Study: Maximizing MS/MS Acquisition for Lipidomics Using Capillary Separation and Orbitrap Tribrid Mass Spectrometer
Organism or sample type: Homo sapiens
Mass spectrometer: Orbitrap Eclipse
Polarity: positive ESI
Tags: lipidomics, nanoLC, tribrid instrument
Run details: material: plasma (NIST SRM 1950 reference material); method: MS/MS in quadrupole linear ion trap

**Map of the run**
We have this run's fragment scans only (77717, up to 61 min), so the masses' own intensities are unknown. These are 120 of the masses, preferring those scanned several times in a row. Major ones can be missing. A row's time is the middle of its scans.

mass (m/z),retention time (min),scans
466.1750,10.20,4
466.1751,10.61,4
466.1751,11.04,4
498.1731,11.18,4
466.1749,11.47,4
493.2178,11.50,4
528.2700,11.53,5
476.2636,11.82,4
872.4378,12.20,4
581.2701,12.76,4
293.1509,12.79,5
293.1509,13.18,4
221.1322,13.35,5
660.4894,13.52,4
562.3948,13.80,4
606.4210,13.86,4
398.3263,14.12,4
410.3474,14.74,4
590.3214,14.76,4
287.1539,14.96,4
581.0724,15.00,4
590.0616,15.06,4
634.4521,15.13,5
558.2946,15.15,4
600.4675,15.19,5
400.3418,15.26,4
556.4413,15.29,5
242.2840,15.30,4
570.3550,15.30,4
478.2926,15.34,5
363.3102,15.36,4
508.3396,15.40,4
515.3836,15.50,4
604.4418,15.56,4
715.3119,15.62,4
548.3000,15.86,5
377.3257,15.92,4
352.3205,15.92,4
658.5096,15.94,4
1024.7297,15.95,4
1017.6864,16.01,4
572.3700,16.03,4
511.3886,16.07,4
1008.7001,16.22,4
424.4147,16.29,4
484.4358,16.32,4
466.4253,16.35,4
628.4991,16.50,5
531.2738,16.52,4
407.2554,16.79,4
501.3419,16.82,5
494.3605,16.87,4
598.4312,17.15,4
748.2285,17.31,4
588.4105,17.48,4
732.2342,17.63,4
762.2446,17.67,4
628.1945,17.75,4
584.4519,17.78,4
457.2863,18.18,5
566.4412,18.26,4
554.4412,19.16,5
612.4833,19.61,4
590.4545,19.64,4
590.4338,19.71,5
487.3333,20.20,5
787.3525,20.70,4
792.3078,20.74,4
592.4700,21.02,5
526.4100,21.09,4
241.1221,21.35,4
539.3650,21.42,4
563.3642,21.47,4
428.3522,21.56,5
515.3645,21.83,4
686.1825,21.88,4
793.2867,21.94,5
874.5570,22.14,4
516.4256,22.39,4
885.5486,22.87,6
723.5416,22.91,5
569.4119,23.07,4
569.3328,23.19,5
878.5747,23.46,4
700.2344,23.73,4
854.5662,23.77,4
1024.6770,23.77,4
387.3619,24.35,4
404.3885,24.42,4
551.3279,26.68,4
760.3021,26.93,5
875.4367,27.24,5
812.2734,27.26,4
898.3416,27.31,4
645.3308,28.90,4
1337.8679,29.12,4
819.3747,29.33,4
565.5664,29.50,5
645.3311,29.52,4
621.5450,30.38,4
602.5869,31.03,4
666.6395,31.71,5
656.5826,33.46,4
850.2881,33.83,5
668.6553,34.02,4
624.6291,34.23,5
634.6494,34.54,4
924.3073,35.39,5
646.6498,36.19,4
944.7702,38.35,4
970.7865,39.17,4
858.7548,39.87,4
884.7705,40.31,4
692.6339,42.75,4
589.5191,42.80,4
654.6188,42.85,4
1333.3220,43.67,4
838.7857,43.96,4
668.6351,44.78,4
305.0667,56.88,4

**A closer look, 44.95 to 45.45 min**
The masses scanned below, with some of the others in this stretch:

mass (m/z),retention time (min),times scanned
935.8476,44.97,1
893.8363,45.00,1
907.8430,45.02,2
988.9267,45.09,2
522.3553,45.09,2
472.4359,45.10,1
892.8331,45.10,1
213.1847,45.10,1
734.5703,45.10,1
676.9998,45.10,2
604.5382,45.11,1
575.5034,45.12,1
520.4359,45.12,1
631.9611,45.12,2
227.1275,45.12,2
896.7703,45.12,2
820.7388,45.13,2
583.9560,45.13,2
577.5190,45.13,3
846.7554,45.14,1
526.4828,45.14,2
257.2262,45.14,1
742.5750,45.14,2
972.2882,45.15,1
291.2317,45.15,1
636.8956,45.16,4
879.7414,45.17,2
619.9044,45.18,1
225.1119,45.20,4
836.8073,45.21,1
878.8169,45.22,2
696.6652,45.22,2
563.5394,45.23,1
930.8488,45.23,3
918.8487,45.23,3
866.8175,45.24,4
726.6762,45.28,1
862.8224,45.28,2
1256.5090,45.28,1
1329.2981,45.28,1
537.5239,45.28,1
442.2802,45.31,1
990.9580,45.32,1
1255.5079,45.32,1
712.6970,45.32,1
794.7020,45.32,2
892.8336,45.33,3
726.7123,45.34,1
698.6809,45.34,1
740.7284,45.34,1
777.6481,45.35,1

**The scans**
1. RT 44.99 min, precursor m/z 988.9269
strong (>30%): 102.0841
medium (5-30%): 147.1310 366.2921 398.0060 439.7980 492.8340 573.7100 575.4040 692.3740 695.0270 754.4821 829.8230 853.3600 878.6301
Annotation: Ion formula probably C63H122NO6+. Much of the strong signal is not assigned to this ion.

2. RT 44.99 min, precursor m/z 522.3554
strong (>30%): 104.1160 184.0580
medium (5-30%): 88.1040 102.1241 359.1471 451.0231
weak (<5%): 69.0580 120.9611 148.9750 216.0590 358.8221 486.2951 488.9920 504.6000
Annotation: Ion formula probably C26H53NO7P+.

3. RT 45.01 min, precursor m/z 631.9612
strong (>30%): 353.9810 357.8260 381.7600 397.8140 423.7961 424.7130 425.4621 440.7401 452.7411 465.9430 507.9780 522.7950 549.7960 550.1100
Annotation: Likely inorganic or metal-containing ion.

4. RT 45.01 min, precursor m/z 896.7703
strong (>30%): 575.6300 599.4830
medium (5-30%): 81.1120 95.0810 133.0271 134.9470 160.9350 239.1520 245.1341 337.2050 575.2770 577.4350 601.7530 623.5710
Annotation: Ion formula probably C57H102NO6+. Much of the strong signal is not assigned to this ion.

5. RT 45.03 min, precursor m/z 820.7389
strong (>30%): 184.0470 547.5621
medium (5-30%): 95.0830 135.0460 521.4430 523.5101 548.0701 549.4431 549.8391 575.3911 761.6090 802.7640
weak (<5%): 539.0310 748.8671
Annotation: Ion formula probably C51H98NO6+.

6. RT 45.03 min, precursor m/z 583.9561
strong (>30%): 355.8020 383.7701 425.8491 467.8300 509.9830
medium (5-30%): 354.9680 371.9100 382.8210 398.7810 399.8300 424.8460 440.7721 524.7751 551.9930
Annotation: Likely inorganic or metal-containing ion.

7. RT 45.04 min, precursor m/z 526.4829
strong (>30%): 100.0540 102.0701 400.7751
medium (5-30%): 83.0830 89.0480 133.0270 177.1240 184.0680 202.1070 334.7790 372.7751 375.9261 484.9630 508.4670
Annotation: Ion formula probably C32H64NO4+. Much of the strong signal is not assigned to this ion.

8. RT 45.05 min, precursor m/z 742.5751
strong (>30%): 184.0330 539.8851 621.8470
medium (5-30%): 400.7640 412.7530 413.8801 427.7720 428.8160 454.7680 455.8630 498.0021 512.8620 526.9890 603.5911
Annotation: Ion formula probably C42H81NO7P+. A better scan would help confirm this. Much of the strong signal is not assigned to this ion.

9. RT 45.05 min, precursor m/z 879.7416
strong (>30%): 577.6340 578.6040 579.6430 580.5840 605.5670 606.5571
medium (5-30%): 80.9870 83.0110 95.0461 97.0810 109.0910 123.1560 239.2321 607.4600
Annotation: Ion formula probably C57H99O6+.

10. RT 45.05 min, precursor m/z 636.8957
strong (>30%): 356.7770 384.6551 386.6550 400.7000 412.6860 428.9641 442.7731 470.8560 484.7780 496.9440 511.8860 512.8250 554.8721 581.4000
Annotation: Likely inorganic or metal-containing ion.

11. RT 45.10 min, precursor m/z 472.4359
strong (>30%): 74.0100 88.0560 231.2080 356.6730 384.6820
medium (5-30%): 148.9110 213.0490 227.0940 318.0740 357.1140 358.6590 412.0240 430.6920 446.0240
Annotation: Ion formula probably C28H58NO4+. Another ion of the same compound would help confirm this. Much of the strong signal is not assigned to this ion.

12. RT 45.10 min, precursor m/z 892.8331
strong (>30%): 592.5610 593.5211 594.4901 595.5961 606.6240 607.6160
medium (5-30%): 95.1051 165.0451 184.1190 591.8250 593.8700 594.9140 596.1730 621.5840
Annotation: Ion formula probably C56H110NO6+. Much of the strong signal is not assigned to this ion.

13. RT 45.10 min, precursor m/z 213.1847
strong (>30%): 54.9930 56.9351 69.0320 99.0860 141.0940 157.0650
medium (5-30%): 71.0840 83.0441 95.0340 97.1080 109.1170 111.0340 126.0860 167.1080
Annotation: Ion formula probably C13H25O2+. Much of the strong signal is not assigned to this ion.

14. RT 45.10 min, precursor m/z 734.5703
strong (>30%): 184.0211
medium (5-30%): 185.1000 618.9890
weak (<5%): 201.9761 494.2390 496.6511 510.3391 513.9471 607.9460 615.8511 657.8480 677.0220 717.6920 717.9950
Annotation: Ion formula probably C40H81NO8P+.

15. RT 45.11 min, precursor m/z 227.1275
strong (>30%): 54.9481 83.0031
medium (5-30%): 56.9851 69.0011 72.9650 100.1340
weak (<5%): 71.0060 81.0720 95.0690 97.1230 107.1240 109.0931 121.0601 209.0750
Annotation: Ion formula probably C12H19O4+. A better scan would help confirm this. Much of the strong signal is not assigned to this ion.

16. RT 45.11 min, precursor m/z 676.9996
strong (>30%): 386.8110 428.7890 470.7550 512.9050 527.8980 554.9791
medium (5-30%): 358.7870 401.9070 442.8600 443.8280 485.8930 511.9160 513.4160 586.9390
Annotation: Likely inorganic or metal-containing ion.

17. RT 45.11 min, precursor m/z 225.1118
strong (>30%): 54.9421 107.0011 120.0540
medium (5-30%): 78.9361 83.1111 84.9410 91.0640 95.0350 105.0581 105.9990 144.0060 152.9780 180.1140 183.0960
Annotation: Composition C12H17O4+; not identified further. A better scan would help confirm this. Much of the strong signal is not assigned to this ion.

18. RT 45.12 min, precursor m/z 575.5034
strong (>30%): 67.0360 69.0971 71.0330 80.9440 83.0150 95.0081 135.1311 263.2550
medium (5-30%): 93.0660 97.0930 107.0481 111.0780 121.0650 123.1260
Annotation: No annotation.

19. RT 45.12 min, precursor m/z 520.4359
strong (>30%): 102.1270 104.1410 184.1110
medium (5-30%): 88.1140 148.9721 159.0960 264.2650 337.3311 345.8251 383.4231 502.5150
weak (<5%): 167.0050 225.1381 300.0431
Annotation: Assigned product ions: 383.4231 C26H55O+, 184.1110 C13H14N+, 102.1270 C6H16N+. Ion formula probably C32H58NO4+.

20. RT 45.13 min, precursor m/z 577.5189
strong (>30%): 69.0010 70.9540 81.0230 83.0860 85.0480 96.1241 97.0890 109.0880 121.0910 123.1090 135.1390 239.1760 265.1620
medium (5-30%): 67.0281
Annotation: Ion formula probably C37H69O4+. A better scan would help confirm this. Much of the strong signal is not assigned to this ion.

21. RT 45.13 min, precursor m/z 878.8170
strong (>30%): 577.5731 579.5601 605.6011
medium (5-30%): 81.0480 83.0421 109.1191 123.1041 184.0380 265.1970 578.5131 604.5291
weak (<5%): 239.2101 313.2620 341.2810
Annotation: Ion formula probably C55H108NO6+. A better scan would help confirm this.

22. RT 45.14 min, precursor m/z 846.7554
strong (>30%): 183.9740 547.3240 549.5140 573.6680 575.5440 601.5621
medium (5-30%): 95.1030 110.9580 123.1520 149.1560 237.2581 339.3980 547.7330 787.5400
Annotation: Ion formula probably C53H100NO6+.

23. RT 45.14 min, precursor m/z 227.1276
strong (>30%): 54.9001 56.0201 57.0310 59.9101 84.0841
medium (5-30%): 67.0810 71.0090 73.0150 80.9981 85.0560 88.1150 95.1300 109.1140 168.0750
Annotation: Composition C12H19O4+; not identified further. A better scan would help confirm this. Much of the strong signal is not assigned to this ion.

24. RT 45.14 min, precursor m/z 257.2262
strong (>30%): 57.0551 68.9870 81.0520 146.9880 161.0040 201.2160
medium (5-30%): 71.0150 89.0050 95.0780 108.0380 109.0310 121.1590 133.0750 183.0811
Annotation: Not annotated.

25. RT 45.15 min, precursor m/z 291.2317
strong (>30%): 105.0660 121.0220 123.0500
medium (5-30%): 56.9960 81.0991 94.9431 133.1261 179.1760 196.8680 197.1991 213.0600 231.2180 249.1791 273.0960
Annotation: Ion formula probably C19H31O2+. Much of the strong signal is not assigned to this ion.

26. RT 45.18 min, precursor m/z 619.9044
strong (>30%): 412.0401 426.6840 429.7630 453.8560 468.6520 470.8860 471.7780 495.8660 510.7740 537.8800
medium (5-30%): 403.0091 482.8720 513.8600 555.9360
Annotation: Likely inorganic or metal-containing ion.

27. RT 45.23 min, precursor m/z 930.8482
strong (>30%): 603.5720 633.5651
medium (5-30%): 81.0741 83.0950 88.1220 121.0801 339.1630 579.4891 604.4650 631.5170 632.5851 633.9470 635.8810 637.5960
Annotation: Composition C59H112NO6+; not identified further.

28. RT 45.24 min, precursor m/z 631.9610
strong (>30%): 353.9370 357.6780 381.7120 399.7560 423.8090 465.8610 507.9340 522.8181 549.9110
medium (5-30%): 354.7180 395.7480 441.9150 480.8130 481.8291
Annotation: Likely inorganic or metal-containing ion.

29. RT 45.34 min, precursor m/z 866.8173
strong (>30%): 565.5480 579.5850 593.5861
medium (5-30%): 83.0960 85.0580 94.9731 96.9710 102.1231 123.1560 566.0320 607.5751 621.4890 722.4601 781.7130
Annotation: Ion formula probably C54H108NO6+.

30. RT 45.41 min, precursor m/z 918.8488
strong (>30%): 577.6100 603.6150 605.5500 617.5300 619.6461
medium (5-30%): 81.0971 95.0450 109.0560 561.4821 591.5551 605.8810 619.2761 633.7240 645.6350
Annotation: Assigned ions: 633.7240 C45H93+, 605.5500 C39H73O4+. Ion formula probably C58H112NO6+.

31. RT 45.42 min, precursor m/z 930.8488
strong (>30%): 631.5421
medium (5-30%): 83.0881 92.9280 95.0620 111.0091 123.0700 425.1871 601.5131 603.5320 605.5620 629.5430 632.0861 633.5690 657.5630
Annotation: Composition C59H112NO6+; not identified further. Much of the strong signal is not assigned to this ion.

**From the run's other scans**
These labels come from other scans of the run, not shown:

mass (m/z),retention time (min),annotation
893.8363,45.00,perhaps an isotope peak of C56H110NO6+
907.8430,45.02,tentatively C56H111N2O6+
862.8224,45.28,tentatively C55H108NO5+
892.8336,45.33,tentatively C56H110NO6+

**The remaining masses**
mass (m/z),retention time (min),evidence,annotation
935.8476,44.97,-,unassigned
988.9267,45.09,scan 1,tentatively C63H122NO6+ (the spectrum may be mixed)
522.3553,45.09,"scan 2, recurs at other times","tentatively C26H53NO7P+ (perhaps background, or a peak's tail)"
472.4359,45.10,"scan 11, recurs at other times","tentatively C28H58NO4+ (the spectrum may be mixed) (perhaps background, or a peak's tail)"
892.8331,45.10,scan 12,tentatively C56H110NO6+ (the spectrum may be mixed)
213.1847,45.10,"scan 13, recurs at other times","tentatively C13H25O2+ (the spectrum may be mixed) (perhaps background, or a peak's tail)"
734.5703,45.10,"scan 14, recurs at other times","tentatively C40H81NO8P+ (perhaps background, or a peak's tail)"
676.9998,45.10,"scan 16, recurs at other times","probably an inorganic or metal-containing ion (perhaps background, or a peak's tail)"
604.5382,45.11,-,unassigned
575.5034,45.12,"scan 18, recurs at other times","unassigned (perhaps background, or a peak's tail)"
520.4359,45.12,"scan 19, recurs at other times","tentatively C32H58NO4+ (perhaps background, or a peak's tail)"
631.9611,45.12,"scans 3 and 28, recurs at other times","probably an inorganic or metal-containing ion (perhaps background, or a peak's tail)"
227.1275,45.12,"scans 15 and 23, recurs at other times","tentatively C12H19O4+ (the spectrum may be mixed) (perhaps background, or a peak's tail)"
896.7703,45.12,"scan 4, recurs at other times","tentatively C57H102NO6+ (the spectrum may be mixed) (perhaps background, or a peak's tail)"
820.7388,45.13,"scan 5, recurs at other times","tentatively C51H98NO6+ (perhaps background, or a peak's tail)"
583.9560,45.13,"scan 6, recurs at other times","probably an inorganic or metal-containing ion (perhaps background, or a peak's tail)"
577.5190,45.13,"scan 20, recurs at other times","tentatively C37H69O4+ (the spectrum may be mixed) (perhaps background, or a peak's tail)"
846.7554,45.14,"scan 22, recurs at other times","tentatively C53H100NO6+ (perhaps background, or a peak's tail)"
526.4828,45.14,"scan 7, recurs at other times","tentatively C32H64NO4+ (the spectrum may be mixed) (perhaps background, or a peak's tail)"
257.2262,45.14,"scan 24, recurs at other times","unassigned (perhaps background, or a peak's tail)"
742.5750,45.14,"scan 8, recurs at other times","tentatively C42H81NO7P+ (the spectrum may be mixed) (perhaps background, or a peak's tail)"
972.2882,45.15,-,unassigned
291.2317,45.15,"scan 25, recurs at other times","tentatively C19H31O2+ (the spectrum may be mixed) (perhaps background, or a peak's tail)"
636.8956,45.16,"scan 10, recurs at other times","probably an inorganic or metal-containing ion (perhaps background, or a peak's tail)"
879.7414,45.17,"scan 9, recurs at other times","tentatively C57H99O6+ (perhaps background, or a peak's tail)"
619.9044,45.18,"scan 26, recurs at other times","probably an inorganic or metal-containing ion (perhaps background, or a peak's tail)"
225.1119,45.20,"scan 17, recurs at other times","probably C12H17O4+ (the spectrum may be mixed) (perhaps background, or a peak's tail)"
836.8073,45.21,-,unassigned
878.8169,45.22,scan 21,tentatively C55H108NO6+
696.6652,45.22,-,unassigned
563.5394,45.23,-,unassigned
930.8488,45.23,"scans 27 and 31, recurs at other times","probably C59H112NO6+ (perhaps background, or a peak's tail)"
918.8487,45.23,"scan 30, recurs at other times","tentatively C58H112NO6+ (perhaps background, or a peak's tail)"
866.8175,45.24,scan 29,tentatively C54H108NO6+
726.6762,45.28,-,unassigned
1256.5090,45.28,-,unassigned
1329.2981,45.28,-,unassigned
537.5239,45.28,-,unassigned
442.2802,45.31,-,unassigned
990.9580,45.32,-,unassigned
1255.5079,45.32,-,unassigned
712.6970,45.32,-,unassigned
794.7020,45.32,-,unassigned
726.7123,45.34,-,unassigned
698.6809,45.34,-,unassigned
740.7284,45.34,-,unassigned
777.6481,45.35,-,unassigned